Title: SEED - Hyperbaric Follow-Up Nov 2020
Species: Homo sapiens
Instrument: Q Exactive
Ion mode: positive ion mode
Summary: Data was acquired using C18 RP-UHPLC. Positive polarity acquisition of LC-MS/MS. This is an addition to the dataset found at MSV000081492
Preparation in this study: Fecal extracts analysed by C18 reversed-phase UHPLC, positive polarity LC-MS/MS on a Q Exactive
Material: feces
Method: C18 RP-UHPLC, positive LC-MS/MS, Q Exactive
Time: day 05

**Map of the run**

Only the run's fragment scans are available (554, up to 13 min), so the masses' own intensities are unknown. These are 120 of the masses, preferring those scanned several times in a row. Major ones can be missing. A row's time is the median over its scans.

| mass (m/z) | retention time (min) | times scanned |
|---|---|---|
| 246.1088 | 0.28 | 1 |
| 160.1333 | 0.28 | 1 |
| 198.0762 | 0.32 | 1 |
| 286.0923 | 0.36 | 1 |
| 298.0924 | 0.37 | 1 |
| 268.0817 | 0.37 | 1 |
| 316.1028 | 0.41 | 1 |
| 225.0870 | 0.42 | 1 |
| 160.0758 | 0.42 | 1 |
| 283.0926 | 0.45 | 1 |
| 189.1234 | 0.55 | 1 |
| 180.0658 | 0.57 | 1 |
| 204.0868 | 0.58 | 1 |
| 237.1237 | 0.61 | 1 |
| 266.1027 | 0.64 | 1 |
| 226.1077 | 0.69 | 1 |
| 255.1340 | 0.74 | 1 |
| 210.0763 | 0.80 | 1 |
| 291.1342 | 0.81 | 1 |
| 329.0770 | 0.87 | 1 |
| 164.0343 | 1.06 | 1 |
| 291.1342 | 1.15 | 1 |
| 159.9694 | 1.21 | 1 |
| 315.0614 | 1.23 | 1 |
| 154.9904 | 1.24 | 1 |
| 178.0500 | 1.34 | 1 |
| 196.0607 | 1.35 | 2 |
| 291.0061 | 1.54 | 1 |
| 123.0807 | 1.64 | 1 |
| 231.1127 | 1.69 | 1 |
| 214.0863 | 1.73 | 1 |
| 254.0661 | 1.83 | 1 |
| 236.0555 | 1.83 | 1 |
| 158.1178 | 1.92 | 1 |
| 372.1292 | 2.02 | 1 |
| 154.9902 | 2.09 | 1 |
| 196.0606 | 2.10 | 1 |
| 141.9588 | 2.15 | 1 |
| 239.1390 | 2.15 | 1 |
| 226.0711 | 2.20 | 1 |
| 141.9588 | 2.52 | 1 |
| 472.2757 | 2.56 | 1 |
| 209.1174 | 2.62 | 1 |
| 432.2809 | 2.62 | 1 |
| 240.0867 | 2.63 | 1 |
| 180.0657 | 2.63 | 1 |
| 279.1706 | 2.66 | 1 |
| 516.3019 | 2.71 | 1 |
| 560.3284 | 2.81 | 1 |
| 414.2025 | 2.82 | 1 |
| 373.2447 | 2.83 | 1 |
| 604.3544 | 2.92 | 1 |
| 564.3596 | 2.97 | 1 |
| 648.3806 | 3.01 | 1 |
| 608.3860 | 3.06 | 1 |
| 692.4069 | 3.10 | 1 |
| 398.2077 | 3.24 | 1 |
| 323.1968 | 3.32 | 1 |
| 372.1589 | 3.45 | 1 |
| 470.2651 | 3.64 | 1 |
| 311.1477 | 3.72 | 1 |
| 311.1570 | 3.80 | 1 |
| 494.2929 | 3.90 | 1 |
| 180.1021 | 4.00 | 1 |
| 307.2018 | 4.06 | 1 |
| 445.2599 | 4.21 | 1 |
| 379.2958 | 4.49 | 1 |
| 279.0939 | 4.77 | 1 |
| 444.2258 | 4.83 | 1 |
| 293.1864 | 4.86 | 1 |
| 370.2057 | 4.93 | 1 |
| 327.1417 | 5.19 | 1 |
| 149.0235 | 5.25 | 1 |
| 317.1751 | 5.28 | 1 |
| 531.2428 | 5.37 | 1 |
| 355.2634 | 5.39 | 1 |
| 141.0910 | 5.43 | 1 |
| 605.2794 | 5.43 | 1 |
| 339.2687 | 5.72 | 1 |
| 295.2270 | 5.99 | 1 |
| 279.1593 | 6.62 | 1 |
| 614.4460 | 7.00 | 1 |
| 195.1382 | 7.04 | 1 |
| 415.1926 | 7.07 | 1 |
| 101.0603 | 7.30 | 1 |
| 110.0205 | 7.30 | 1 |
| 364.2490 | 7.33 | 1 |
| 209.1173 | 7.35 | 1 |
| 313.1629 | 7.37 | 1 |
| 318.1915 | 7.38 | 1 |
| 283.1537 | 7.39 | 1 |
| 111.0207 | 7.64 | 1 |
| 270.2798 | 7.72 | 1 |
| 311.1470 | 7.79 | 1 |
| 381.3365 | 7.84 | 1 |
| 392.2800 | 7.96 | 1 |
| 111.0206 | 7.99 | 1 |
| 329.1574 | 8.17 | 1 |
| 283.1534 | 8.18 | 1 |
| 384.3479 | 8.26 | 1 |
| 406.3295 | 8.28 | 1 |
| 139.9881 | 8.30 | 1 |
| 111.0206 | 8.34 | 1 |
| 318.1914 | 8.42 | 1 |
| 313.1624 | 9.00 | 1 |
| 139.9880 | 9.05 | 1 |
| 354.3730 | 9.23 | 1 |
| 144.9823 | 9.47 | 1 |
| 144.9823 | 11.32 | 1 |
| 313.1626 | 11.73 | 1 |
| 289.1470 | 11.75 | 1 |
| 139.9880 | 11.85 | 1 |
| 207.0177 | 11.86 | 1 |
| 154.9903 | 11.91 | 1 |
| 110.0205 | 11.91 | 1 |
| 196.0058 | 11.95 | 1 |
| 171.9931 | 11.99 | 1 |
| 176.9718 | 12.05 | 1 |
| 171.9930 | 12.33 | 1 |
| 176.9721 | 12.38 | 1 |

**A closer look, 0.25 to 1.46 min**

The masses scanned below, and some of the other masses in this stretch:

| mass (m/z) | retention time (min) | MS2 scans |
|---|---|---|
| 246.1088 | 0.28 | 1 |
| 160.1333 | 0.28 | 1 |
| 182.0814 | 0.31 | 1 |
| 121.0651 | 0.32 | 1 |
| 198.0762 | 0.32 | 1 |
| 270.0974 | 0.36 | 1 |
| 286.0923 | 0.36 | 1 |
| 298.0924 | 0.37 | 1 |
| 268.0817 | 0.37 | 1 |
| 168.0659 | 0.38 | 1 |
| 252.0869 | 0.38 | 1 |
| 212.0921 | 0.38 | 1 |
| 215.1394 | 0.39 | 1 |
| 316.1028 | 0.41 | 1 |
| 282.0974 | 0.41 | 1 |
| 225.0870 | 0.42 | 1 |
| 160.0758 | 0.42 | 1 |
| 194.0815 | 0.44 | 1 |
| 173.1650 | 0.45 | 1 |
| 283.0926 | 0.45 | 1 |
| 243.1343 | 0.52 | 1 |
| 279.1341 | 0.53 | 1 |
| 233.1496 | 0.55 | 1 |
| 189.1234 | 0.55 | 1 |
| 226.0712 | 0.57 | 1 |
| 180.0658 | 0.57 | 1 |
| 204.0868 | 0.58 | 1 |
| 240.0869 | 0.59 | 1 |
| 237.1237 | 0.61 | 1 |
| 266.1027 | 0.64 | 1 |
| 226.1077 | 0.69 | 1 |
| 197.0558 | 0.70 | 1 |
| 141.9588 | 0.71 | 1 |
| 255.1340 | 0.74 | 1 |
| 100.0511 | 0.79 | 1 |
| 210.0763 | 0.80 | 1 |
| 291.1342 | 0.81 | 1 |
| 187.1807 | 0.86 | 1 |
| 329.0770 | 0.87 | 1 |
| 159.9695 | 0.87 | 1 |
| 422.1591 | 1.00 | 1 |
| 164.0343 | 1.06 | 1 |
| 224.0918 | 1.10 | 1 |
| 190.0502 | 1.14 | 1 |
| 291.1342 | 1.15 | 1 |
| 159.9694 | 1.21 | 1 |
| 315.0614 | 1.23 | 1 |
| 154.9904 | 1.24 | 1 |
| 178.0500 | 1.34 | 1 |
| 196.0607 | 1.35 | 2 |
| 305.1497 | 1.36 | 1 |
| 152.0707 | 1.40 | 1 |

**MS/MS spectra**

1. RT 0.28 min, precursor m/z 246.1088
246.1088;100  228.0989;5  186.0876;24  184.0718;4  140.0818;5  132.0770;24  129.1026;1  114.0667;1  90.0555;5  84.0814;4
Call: The ion is C9H16N3O5+. Confidence 0.97.
Assigned peaks:
84.0814: C5H10N+
90.0555: C3H8NO2+
114.0667: C4H8N3O+
129.1026: C6H13N2O+
132.0770: C4H10N3O2+
140.0818: C6H10N3O+
184.0718: C7H10N3O3+ (C2H6O2 lost)
186.0876: C7H12N3O3+ (C2H4O2 lost)
228.0989: C9H14N3O4+ (H2O lost)
246.1088: C9H16N3O5+ (precursor)

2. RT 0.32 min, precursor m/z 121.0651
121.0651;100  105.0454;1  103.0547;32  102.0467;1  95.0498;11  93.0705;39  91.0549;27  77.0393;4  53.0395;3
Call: The ion is C8H9O+. Confidence 1.00.
Assigned peaks:
53.0395: C4H5+ (C4H4O lost)
77.0393: C6H5+ (C2H4O lost)
91.0549: C7H7+ (CH2O lost)
93.0705: C7H9+ (CO lost)
95.0498: C6H7O+ (C2H2 lost)
103.0547: C8H7+ (H2O lost)
121.0651: C8H9O+ (precursor)

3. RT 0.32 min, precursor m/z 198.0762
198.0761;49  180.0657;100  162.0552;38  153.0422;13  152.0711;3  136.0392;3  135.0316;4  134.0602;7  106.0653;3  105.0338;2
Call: C9H12NO4+; most likely C9H11NO4 as [M+H]+. No structure assigned. Confidence 1.00. Class: Benzene and substituted derivatives.
Ranked candidates for C9H11NO4 [M+H]+:
O=C(O)c1ccc(O)c(NCCO)c1 (in silico) (0.20)
2-hydroxy-5-(2-hydroxyethylamino)benzoic acid, O=C(O)c1cc(NCCO)ccc1O (0.05)
other (0.75)
Assigned peaks:
134.0602: C8H8NO+ (CH2O2 + H2O lost)
153.0422: C7H7NO3+•
162.0552: C9H8NO2+ (2 H2O lost)
180.0657: C9H10NO3+ (H2O lost)
198.0761: C9H12NO4+ (precursor)

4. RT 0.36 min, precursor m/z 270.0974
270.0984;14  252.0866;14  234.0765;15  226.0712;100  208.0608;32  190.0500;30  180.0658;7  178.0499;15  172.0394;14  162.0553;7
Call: C12H16NO6+; most likely C12H15NO6 as [M+H]+. No structure assigned. Confidence 0.94.
Assigned peaks:
162.0553: C9H8NO2+
172.0394: C10H6NO2+
178.0499: C9H8NO3+ (C3H8O3 lost)
180.0658: C9H10NO3+ (C3H6O3 lost)
190.0500: C10H8NO3+
208.0608: C10H10NO4+ (C2H6O2 lost)
226.0712: C10H12NO5+ (C2H4O lost)
234.0765: C12H12NO4+ (2 H2O lost)
252.0866: C12H14NO5+ (H2O lost)
270.0984: C12H16NO6+ (precursor)

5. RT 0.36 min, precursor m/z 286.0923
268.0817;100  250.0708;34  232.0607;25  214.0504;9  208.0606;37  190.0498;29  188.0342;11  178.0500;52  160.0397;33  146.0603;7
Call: C12H16NO7+; most likely C12H15NO7 as [M+H]+. No structure assigned. Confidence 0.98.
Assigned peaks:
146.0603: C9H8NO+
160.0397: C9H6NO2+
178.0500: C9H8NO3+
188.0342: C10H6NO3+
190.0498: C10H8NO3+
208.0606: C10H10NO4+ (C2H6O3 lost)
214.0504: C12H8NO3+
232.0607: C12H10NO4+ (3 H2O lost)
250.0708: C12H12NO5+ (2 H2O lost)
268.0817: C12H14NO6+ (H2O lost)

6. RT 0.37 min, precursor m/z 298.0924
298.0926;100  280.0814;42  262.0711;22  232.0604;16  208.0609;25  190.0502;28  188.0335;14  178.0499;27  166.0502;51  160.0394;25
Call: The ion is C13H16NO7+. Confidence 1.00.
Assigned peaks:
160.0394: C9H6NO2+
166.0502: C8H8NO3+
178.0499: C9H8NO3+
190.0502: C10H8NO3+
208.0609: C10H10NO4+ (C3H6O3 lost)
232.0604: C12H10NO4+
262.0711: C13H12NO5+ (2 H2O lost)
280.0814: C13H14NO6+ (H2O lost)
298.0926: C13H16NO7+ (precursor)

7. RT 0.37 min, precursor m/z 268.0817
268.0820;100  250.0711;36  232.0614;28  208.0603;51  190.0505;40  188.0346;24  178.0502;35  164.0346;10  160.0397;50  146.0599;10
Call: Appears at about the same time as scan 5, and together they fit one molecule, C12H15NO7, as [M+H]+ there and [M+H-H2O]+ here. The ion is then C12H14NO6+.
Ranked candidates:
O=C(O)c1ccc(O)c(NC2OCC(O)C(O)C2O)c1 as [M+H-H2O]+ (in silico) (0.06)
O=C(O)c1cccc2c1NC1OCC(O)CC1(O)O2 as [M+H]+ (0.06)
OCC1OC(C2=CC3=C(O)N=C(O)C3=C2)C(O)C1O as [M+H]+ (0.04)
other (0.84)
Assigned peaks:
146.0599: C9H8NO+
160.0397: C9H6NO2+
164.0346: C8H6NO3+
178.0502: C9H8NO3+ (C3H6O3 lost)
188.0346: C10H6NO3+
190.0505: C10H8NO3+ (C2H6O3 lost)
208.0603: C10H10NO4+ (C2H4O2 lost)
232.0614: C12H10NO4+ (2 H2O lost)
250.0711: C12H12NO5+ (H2O lost)
268.0820: C12H14NO6+ (precursor)

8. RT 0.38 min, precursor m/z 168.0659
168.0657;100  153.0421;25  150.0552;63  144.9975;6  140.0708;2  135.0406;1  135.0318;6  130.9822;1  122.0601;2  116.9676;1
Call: The ion is C8H10NO3+. May be an in-source fragment. Confidence 1.00.
Assigned peaks:
150.0552: C8H8NO2+ (H2O lost)
153.0421: C7H7NO3+•
168.0657: C8H10NO3+ (precursor)

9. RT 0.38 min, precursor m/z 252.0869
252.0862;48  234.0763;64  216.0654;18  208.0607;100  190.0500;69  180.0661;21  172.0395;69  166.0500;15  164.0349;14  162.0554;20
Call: Appears at about the same time as scan 4, and the two masses fit one molecule, C12H15NO6, as [M+H]+ there and [M+H-H2O]+ here. That would make the ion C12H14NO5+.
Assigned peaks:
162.0554: C9H8NO2+ (C3H6O3 lost)
164.0349: C8H6NO3+ (C4H8O2 lost)
166.0500: C8H8NO3+ (C4H6O2 lost)
172.0395: C10H6NO2+
180.0661: C9H10NO3+ (C3H4O2 lost)
190.0500: C10H8NO3+ (C2H6O2 lost)
208.0607: C10H10NO4+ (C2H4O lost)
216.0654: C12H10NO3+ (2 H2O lost)
234.0763: C12H12NO4+ (H2O lost)
252.0862: C12H14NO5+ (precursor)

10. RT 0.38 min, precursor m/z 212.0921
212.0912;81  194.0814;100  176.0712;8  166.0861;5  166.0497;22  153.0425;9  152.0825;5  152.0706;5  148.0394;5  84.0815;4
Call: Tentatively CC(O)CNc1cc(C(=O)O)ccc1O (C10H13NO4, [M+H]+). Confidence 0.68. Class: Benzene and substituted derivatives.
Ranked candidates for C10H13NO4 [M+H]+:
CC(O)CNc1cc(C(=O)O)ccc1O (0.68)
other (0.32)
Assigned peaks:
148.0394: C8H6NO2+
152.0706: C8H10NO2+ (C2H4O2 lost)
166.0497: C8H8NO3+ (C2H6O lost)
166.0861: C9H12NO2+ (CH2O2 lost)
176.0712: C10H10NO2+ (2 H2O lost)
194.0814: C10H12NO3+ (H2O lost)
212.0912: C10H14NO4+ (precursor)

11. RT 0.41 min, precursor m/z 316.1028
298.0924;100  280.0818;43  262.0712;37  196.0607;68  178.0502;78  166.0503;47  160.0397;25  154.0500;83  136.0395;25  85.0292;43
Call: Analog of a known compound (O=C(O)c1ccc(O)c(NCC(O)C(O)C(O)CO)c1); mass difference +27.9949, +CO. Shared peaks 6, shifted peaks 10. Formula C13H17NO8, [M+H]+. The scaffold is a hypothesis.
Assigned peaks:
136.0395: C7H6NO2+
154.0500: C7H8NO3+
166.0503: C8H8NO3+
178.0502: C9H8NO3+
196.0607: C9H10NO4+
262.0712: C13H12NO5+ (3 H2O lost)
280.0818: C13H14NO6+ (2 H2O lost)
298.0924: C13H16NO7+ (H2O lost)

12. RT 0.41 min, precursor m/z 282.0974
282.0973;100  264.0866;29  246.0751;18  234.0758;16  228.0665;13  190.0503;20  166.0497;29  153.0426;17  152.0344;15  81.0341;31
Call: The ion is C13H16NO6+. Confidence 0.99.
Assigned peaks:
81.0341: C5H5O+
152.0344: C7H6NO3+
153.0426: C7H7NO3+•
166.0497: C8H8NO3+
190.0503: C10H8NO3+ (C3H8O3 lost)
228.0665: C13H10NO3+ (3 H2O lost)
234.0758: C12H12NO4+ (CH4O2 lost)
264.0866: C13H14NO5+ (H2O lost)
282.0973: C13H16NO6+ (precursor)

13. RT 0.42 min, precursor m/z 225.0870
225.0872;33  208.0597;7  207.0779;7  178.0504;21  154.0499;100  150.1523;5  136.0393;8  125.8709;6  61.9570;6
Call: C10H13N2O4+; most likely C10H12N2O4 as [M+H]+. No structure assigned. Confidence 0.96. Class: Benzene and substituted derivatives.
Ranked candidates for C10H12N2O4 [M+H]+:
3-(3-aminopropanoylamino)-4-hydroxybenzoic acid, NCCC(=O)Nc1cc(C(=O)O)ccc1O (0.18)
5-(3-aminopropanoylamino)-2-hydroxybenzoic acid, NCCC(=O)Nc1ccc(O)c(C(=O)O)c1 (0.11)
NCCC(=O)c1cc(O)c(O)cc1NC=O (in silico) (0.03)
other (0.68)
Assigned peaks:
136.0393: C7H6NO2+ (C3H7NO2 lost)
154.0499: C7H8NO3+ (C3H5NO lost)
178.0504: C9H8NO3+ (CH5NO lost)
207.0779: C10H11N2O3+ (H2O lost)
225.0872: C10H13N2O4+ (precursor)

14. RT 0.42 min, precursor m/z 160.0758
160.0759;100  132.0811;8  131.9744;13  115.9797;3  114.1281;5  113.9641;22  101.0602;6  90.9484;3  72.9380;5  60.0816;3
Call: The ion is C10H10NO+.

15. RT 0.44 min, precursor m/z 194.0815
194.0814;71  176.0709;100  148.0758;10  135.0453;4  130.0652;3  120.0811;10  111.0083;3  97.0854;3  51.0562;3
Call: Appears at about the same time as scan 10, and together they fit one molecule, C10H13NO4, as [M+H]+ there and [M+H-H2O]+ here. That would make the ion C10H12NO3+.
Assigned peaks:
120.0811: C8H10N+ (C2H2O3 lost)
135.0453: C8H7O2+ (C2H5NO lost)
148.0758: C9H10NO+ (CH2O2 lost)
176.0709: C10H10NO2+ (H2O lost)
194.0814: C10H12NO3+ (precursor)

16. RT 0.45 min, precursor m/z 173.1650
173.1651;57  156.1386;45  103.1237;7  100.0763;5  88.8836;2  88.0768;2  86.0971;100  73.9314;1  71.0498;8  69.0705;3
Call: C9H21N2O+; most likely C9H20N2O as [M+H]+. No structure assigned. Confidence 0.99. Class: Carboximidic acids and derivatives.
Ranked candidates for C9H20N2O [M+H]+:
N-(5-aminopentyl)butanamide, CCCC(=O)NCCCCCN (in silico) (0.11)
N-(5-aminopentyl)-2-methylpropanamide, CC(C)C(=O)NCCCCCN (0.05)
other (0.84)
Assigned peaks:
71.0498: C4H7O+
86.0971: C5H12N+ (C4H9NO lost)
100.0763: C5H10NO+ (C4H11N lost)
103.1237: C5H15N2+ (C4H6O lost)
156.1386: C9H18NO+ (NH3 lost)
173.1651: C9H21N2O+ (precursor)

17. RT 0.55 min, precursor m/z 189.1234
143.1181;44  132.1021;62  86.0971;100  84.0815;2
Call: C8H17N2O3+; most likely C8H16N2O3 as [M+H]+. No structure assigned. Confidence 0.98. Class: Carboxylic acids and derivatives.
Ranked candidates for C8H16N2O3 [M+H]+:
Gly-Ile, CCC(C)C(NC(=O)CN)C(=O)O (0.16)
Gly-Leu, CC(C)CC(NC(=O)CN)C(=O)O (0.12)
other (0.72)
Assigned peaks:
86.0971: C5H12N+
132.1021: C6H14NO2+ (C2H3NO lost)
143.1181: C7H15N2O+ (CH2O2 lost)

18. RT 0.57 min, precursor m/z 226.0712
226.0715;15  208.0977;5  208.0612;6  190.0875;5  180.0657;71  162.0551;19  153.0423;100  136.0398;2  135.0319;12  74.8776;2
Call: The ion is C10H12NO5+. Confidence 1.00. Class: Carboxylic acids and derivatives.
Assigned peaks:
135.0319: C7H5NO2+•
153.0423: C7H7NO3+•
162.0551: C9H8NO2+ (CH2O2 + H2O lost)
180.0657: C9H10NO3+ (CH2O2 lost)
208.0612: C10H10NO4+ (H2O lost)
226.0715: C10H12NO5+ (precursor)

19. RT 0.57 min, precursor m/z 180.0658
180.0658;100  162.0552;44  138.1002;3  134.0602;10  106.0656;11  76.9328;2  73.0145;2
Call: The ion is C9H10NO3+. May be an in-source fragment. Confidence 1.00.
Assigned peaks:
106.0656: C7H8N+ (C2H2O3 lost)
134.0602: C8H8NO+ (CH2O2 lost)
162.0552: C9H8NO2+ (H2O lost)
180.0658: C9H10NO3+ (precursor)

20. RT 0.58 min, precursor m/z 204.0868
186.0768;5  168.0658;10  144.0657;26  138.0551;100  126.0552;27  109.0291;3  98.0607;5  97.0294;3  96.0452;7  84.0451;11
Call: The ion is C8H14NO5+. Confidence 1.00. Class: Organooxygen compounds.
Assigned peaks:
84.0451: C4H6NO+
96.0452: C5H6NO+
98.0607: C5H8NO+
126.0552: C6H8NO2+ (C2H6O3 lost)
138.0551: C7H8NO2+
144.0657: C6H10NO3+ (C2H4O2 lost)
168.0658: C8H10NO3+ (2 H2O lost)
186.0768: C8H12NO4+ (H2O lost)

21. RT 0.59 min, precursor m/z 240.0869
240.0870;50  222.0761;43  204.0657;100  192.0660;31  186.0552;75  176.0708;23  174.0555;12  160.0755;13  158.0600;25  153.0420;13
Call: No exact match. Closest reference: a known compound, O=C(O)c1cccc(O)c1NCC(O)CO ([M+H]+ 228.0866), shifted by +12.0000 (+C). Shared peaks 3, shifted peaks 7. Formula C11H13NO5, [M+H]+. Treat the relationship as a lead only.
Assigned peaks:
158.0600: C10H8NO+
160.0755: C10H10NO+ (CH4O4 lost)
174.0555: C10H8NO2+
176.0708: C10H10NO2+ (CH2O2 + H2O lost)
186.0552: C11H8NO2+ (3 H2O lost)
192.0660: C10H10NO3+ (CH4O2 lost)
204.0657: C11H10NO3+ (2 H2O lost)
222.0761: C11H12NO4+ (H2O lost)
240.0870: C11H14NO5+ (precursor)

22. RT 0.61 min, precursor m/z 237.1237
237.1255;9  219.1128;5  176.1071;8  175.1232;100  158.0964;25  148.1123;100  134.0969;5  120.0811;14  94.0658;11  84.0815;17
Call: The ion is C12H17N2O3+. Confidence 1.00.
Ranked candidates for C12H18N2O4 [M+H-H2O]+:
pyrraline, NC(CCCCn1c(C=O)ccc1CO)C(=O)O (0.25)
other (0.75)
Assigned peaks:
84.0815: C5H10N+
94.0658: C6H8N+
120.0811: C8H10N+
134.0969: C9H12N+
148.1123: C10H14N+ (C2H3NO3 lost)
158.0964: C11H12N+ (CH5NO3 lost)
175.1232: C11H15N2+ (CH2O3 lost)
176.1071: C11H14NO+ (CH3NO2 lost)
219.1128: C12H15N2O2+ (H2O lost)
237.1255: C12H17N2O3+ (precursor)

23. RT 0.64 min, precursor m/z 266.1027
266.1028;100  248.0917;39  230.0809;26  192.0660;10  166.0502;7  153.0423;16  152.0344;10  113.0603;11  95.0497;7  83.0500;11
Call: The ion is C13H16NO5+. Confidence 0.99.
Assigned peaks:
83.0500: C5H7O+
95.0497: C6H7O+
113.0603: C6H9O2+
152.0344: C7H6NO3+
153.0423: C7H7NO3+•
166.0502: C8H8NO3+
192.0660: C10H10NO3+ (C3H6O2 lost)
230.0809: C13H12NO3+ (2 H2O lost)
248.0917: C13H14NO4+ (H2O lost)
266.1028: C13H16NO5+ (precursor)

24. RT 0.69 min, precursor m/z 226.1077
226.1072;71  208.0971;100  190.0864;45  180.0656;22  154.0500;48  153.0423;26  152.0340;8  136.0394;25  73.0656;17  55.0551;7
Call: C11H16NO4+; most likely C11H15NO4 as [M+H]+. No structure assigned. Confidence 0.99. Class: Benzene and substituted derivatives.
Ranked candidates for C11H15NO4 [M+H]+:
CC(O)C(C)Nc1cc(C(=O)O)ccc1O (in silico) (0.13)
other (0.87)
Assigned peaks:
55.0551: C4H7+
73.0656: C4H9O+
136.0394: C7H6NO2+ (C4H10O2 lost)
152.0340: C7H6NO3+ (C4H10O lost)
153.0423: C7H7NO3+•
154.0500: C7H8NO3+ (C4H8O lost)
180.0656: C9H10NO3+ (C2H6O lost)
190.0864: C11H12NO2+ (2 H2O lost)
208.0971: C11H14NO3+ (H2O lost)
226.1072: C11H16NO4+ (precursor)

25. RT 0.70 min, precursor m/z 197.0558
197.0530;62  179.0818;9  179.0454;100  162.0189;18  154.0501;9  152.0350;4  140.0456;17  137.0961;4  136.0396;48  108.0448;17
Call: Mass differences fit H2O to 179.0454, H2O + NH3 to 162.0189. Formula candidates: C8H9N2O4+ 0.97. If right, neutral C8H8N2O4, [M+H]+. If C8H9N2O4+: assigned ions: 179.0454 C8H7N2O3+, 154.0501 C7H8NO3+, 136.0396 C7H6NO2+, 108.0448 C6H6NO+.

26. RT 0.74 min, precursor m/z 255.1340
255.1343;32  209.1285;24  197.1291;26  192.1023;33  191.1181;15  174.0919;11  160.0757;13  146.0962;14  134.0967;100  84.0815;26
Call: The ion is C12H19N2O4+. Confidence 0.99.
Assigned peaks:
84.0815: C5H10N+
134.0967: C9H12N+
146.0962: C10H12N+
160.0757: C10H10NO+
174.0919: C11H12NO+
191.1181: C11H15N2O+ (CH2O2 + H2O lost)
192.1023: C11H14NO2+ (CH5NO2 lost)
197.1291: C10H17N2O2+ (C2H2O2 lost)
209.1285: C11H17N2O2+ (CH2O2 lost)
255.1343: C12H19N2O4+ (precursor)

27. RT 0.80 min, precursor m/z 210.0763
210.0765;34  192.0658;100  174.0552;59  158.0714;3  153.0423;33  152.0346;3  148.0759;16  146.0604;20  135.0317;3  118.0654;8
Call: C10H12NO4+; most likely C10H11NO4 as [M+H]+. No structure assigned. Confidence 0.94.
Ranked candidates for C10H11NO4 [M+H]+:
CC(=O)CNc1cc(C(=O)O)ccc1O (0.24)
other (0.76)
Assigned peaks:
118.0654: C8H8N+ (C2H4O4 lost)
146.0604: C9H8NO+ (CH2O2 + H2O lost)
148.0759: C9H10NO+ (CH2O3 lost)
153.0423: C7H7NO3+•
174.0552: C10H8NO2+ (2 H2O lost)
192.0658: C10H10NO3+ (H2O lost)
210.0765: C10H12NO4+ (precursor)

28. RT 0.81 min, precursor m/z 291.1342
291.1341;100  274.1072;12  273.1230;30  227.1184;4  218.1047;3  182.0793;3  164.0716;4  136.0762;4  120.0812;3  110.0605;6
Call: The ion is C15H19N2O4+. Confidence 0.99.
Assigned peaks:
110.0605: C6H8NO+
120.0812: C8H10N+
136.0762: C8H10NO+
164.0716: C9H10NO2+
218.1047: C12H14N2O2+•
227.1184: C14H15N2O+ (CH2O2 + H2O lost)
274.1072: C15H16NO4+ (NH3 lost)
291.1341: C15H19N2O4+ (precursor)

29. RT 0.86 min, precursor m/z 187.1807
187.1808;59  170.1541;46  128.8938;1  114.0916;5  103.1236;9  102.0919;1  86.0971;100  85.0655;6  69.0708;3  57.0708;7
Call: C10H23N2O+; most likely C10H22N2O as [M+H]+. No structure assigned. Confidence 0.99.
Ranked candidates for C10H22N2O [M+H]+:
C5:0 Cadaverine, CCCCC(=O)NCCCCCN (in silico) (0.06)
N-(5-aminopentyl)-3-methylbutanamide, CC(C)CC(=O)NCCCCCN (in silico) (0.05)
other (0.89)
Assigned peaks:
57.0708: C4H9+
85.0655: C5H9O+
86.0971: C5H12N+
103.1236: C5H15N2+ (C5H8O lost)
114.0916: C6H12NO+ (C4H11N lost)
170.1541: C10H20NO+ (NH3 lost)
187.1808: C10H23N2O+ (precursor)

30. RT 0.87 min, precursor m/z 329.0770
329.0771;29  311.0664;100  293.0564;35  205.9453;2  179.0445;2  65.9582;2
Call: C16H13N2O6+; most likely C16H12N2O6 as [M+H]+. No structure assigned. Confidence 0.98.
Ranked candidates for C16H12N2O6 [M+H]+:
Actinocin, Cc1c2oc3c(C)ccc(C(=O)O)c3nc-2c(C(=O)O)c(N)c1=O (0.25)
O=C(O)c1cccc(N=CC=Nc2cccc(C(=O)O)c2O)c1O (0.08)
O=C(O)c1cc(N=CC=Nc2ccc(O)c(C(=O)O)c2)ccc1O (0.06)
O=C(O)c1ccc(N=CC=Nc2ccc(C(=O)O)c(O)c2)cc1O (0.04)
other (0.57)
Assigned peaks:
293.0564: C16H9N2O4+ (2 H2O lost)
311.0664: C16H11N2O5+ (H2O lost)
329.0771: C16H13N2O6+ (precursor)

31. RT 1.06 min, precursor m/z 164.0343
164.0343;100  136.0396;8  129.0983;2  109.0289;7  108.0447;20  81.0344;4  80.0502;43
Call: The ion is C8H6NO3+. Confidence 1.00.
Assigned peaks:
80.0502: C5H6N+ (C3O3 lost)
81.0344: C5H5O+ (C3HNO2 lost)
108.0447: C6H6NO+ (C2O2 lost)
109.0289: C6H5O2+ (C2HNO lost)
136.0396: C7H6NO2+ (CO lost)
164.0343: C8H6NO3+ (precursor)

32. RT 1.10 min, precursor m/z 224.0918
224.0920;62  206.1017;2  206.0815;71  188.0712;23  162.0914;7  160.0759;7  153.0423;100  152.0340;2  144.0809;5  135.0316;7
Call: C11H14NO4+; most likely C11H13NO4 as [M+H]+. No structure assigned. Confidence 0.98. Class: Benzene and substituted derivatives.
Assigned peaks:
144.0809: C10H10N+ (CH4O4 lost)
153.0423: C7H7NO3+•
160.0759: C10H10NO+ (CH2O2 + H2O lost)
162.0914: C10H12NO+ (CH2O3 lost)
188.0712: C11H10NO2+ (2 H2O lost)
206.0815: C11H12NO3+ (H2O lost)
224.0920: C11H14NO4+ (precursor)

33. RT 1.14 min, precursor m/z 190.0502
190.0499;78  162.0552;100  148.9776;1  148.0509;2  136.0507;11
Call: C10H8NO3+; most likely C10H7NO3 as [M+H]+. No structure assigned. Confidence 0.90.
Ranked candidates for C10H7NO3 [M+H]+:
Kynurenic acid, O=C(O)c1cc(=O)c2ccccc2[nH]1 (0.41)
(8-hydroxyquinolin-2-yl) formate, O=COc1ccc2cccc(O)c2n1 (0.08)
8-hydroxy-2-methylquinoline-5,6-dione, Cc1ccc2c(n1)C(O)=CC(=O)C2=O (0.04)
other (0.47)
Assigned peaks:
162.0552: C9H8NO2+ (CO lost)
190.0499: C10H8NO3+ (precursor)

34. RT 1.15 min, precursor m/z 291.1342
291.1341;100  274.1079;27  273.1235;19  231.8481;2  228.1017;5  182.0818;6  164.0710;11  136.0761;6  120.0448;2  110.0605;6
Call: The ion is C15H19N2O4+. Confidence 0.99.
Assigned peaks:
110.0605: C6H8NO+
120.0448: C7H6NO+
136.0761: C8H10NO+
164.0710: C9H10NO2+
182.0818: C9H12NO3+
228.1017: C14H14NO2+ (CH5NO2 lost)
273.1235: C15H17N2O3+ (H2O lost)
274.1079: C15H16NO4+ (NH3 lost)
291.1341: C15H19N2O4+ (precursor)

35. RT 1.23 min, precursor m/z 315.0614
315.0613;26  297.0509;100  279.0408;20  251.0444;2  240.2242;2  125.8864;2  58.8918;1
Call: C15H11N2O6+; most likely C15H10N2O6 as [M+H]+. No structure assigned. Confidence 0.96.
Assigned peaks:
297.0509: C15H9N2O5+ (H2O lost)
315.0613: C15H11N2O6+ (precursor)

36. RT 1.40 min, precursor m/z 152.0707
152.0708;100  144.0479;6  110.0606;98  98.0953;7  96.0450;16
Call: C8H10NO2+; most likely C8H9NO2 as [M+H]+. No structure assigned. Confidence 0.98.
Ranked candidates for C8H9NO2 [M+H]+:
Acetaminophen, CC(=O)Nc1ccc(O)cc1 (0.11)
other (0.89)
Assigned peaks:
96.0450: C5H6NO+ (C3H4O lost)
110.0606: C6H8NO+ (C2H2O lost)
152.0708: C8H10NO2+ (precursor)

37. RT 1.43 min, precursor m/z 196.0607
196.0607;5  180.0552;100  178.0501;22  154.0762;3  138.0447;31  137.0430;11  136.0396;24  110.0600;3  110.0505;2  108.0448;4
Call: The ion is C9H10NO4+. Much of the strong signal is not assigned to this ion.

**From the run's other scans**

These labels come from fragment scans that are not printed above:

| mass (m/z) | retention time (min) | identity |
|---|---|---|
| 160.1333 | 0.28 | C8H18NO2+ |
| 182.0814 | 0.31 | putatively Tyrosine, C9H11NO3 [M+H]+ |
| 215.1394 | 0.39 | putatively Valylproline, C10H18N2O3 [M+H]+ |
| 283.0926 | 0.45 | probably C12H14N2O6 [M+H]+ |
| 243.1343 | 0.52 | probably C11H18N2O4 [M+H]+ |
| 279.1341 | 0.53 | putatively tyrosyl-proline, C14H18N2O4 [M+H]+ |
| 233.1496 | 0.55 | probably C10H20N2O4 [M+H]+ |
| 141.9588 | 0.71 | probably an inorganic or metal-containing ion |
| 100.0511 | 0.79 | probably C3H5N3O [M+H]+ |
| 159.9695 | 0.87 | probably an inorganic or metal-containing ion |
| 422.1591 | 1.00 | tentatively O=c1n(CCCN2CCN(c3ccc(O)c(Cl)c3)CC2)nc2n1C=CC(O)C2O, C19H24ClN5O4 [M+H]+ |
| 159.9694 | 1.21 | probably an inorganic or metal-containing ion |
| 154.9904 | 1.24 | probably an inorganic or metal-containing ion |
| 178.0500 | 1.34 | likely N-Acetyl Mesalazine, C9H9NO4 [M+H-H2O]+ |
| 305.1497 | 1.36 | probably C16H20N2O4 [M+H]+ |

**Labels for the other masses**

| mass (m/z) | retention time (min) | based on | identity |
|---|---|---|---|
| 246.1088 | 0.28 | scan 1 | C9H16N3O5+ |
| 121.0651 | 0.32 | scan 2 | C8H9O+ |
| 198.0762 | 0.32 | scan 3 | probably C9H11NO4 [M+H]+ |
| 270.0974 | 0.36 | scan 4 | probably C12H15NO6 [M+H]+ |
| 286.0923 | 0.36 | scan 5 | probably C12H15NO7 [M+H]+ |
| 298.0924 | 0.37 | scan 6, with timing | probably [M+H-H2O]+ of the molecule that gives 316.1028 (C13H17NO8) |
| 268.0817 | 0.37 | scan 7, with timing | probably [M+H-H2O]+ of the molecule that gives 286.0923 (C12H15NO7) |
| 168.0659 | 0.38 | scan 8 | C8H10NO3+ |
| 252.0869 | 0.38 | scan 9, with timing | probably [M+H-H2O]+ of the molecule that gives 270.0974 (C12H15NO6) |
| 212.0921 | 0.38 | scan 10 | tentatively CC(O)CNc1cc(C(=O)O)ccc1O, C10H13NO4 [M+H]+ |
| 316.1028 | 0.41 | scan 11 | probably C13H17NO8 [M+H]+ |
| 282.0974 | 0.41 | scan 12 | C13H16NO6+ |
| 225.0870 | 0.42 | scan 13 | probably C10H12N2O4 [M+H]+ |
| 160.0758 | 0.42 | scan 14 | probably C10H10NO+ |
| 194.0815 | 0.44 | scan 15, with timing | probably [M+H-H2O]+ of the molecule that gives 212.0921 (tentatively CC(O)CNc1cc(C(=O)O)ccc1O) |
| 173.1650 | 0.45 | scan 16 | probably C9H20N2O [M+H]+ |
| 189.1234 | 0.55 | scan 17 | probably C8H16N2O3 [M+H]+ |
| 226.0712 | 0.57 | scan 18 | C10H12NO5+ |
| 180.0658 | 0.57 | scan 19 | C9H10NO3+ |
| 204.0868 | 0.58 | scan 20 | C8H14NO5+ |
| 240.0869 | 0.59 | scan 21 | probably C11H13NO5 [M+H]+ |
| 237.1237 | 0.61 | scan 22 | C12H17N2O3+ |
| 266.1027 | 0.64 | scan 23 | C13H16NO5+ |
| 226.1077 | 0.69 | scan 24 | probably C11H15NO4 [M+H]+ |
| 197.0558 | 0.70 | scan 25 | unlabelled |
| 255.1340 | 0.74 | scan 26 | C12H19N2O4+ |
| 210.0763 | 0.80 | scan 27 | probably C10H11NO4 [M+H]+ |
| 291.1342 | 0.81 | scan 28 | C15H19N2O4+ |
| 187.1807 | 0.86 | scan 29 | probably C10H22N2O [M+H]+ |
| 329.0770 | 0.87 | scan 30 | probably C16H12N2O6 [M+H]+ |
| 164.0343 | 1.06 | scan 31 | C8H6NO3+ |
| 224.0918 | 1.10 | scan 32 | probably C11H13NO4 [M+H]+ |
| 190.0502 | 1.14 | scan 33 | probably C10H7NO3 [M+H]+ |
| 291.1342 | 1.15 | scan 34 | C15H19N2O4+ |
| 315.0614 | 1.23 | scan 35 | probably C15H10N2O6 [M+H]+ |
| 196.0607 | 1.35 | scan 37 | probably C9H10NO4+ (the spectrum may be mixed) |
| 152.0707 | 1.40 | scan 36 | probably C8H9NO2 [M+H]+ |

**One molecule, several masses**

- At 0.36 min, 2 masses probably come from one molecule, C12H15NO6: 270.0974 [M+H]+ and 252.0869 [M+H-H2O]+.
- At 0.36 min, 2 masses probably come from one molecule, C12H15NO7: 286.0923 [M+H]+ and 268.0817 [M+H-H2O]+.
- At 0.38 min, 2 masses probably come from one molecule, tentatively CC(O)CNc1cc(C(=O)O)ccc1O (C10H13NO4): 212.0921 [M+H]+ and 194.0815 [M+H-H2O]+.
- At 0.41 min, 2 masses probably come from one molecule, C13H17NO8: 316.1028 [M+H]+ and 298.0924 [M+H-H2O]+.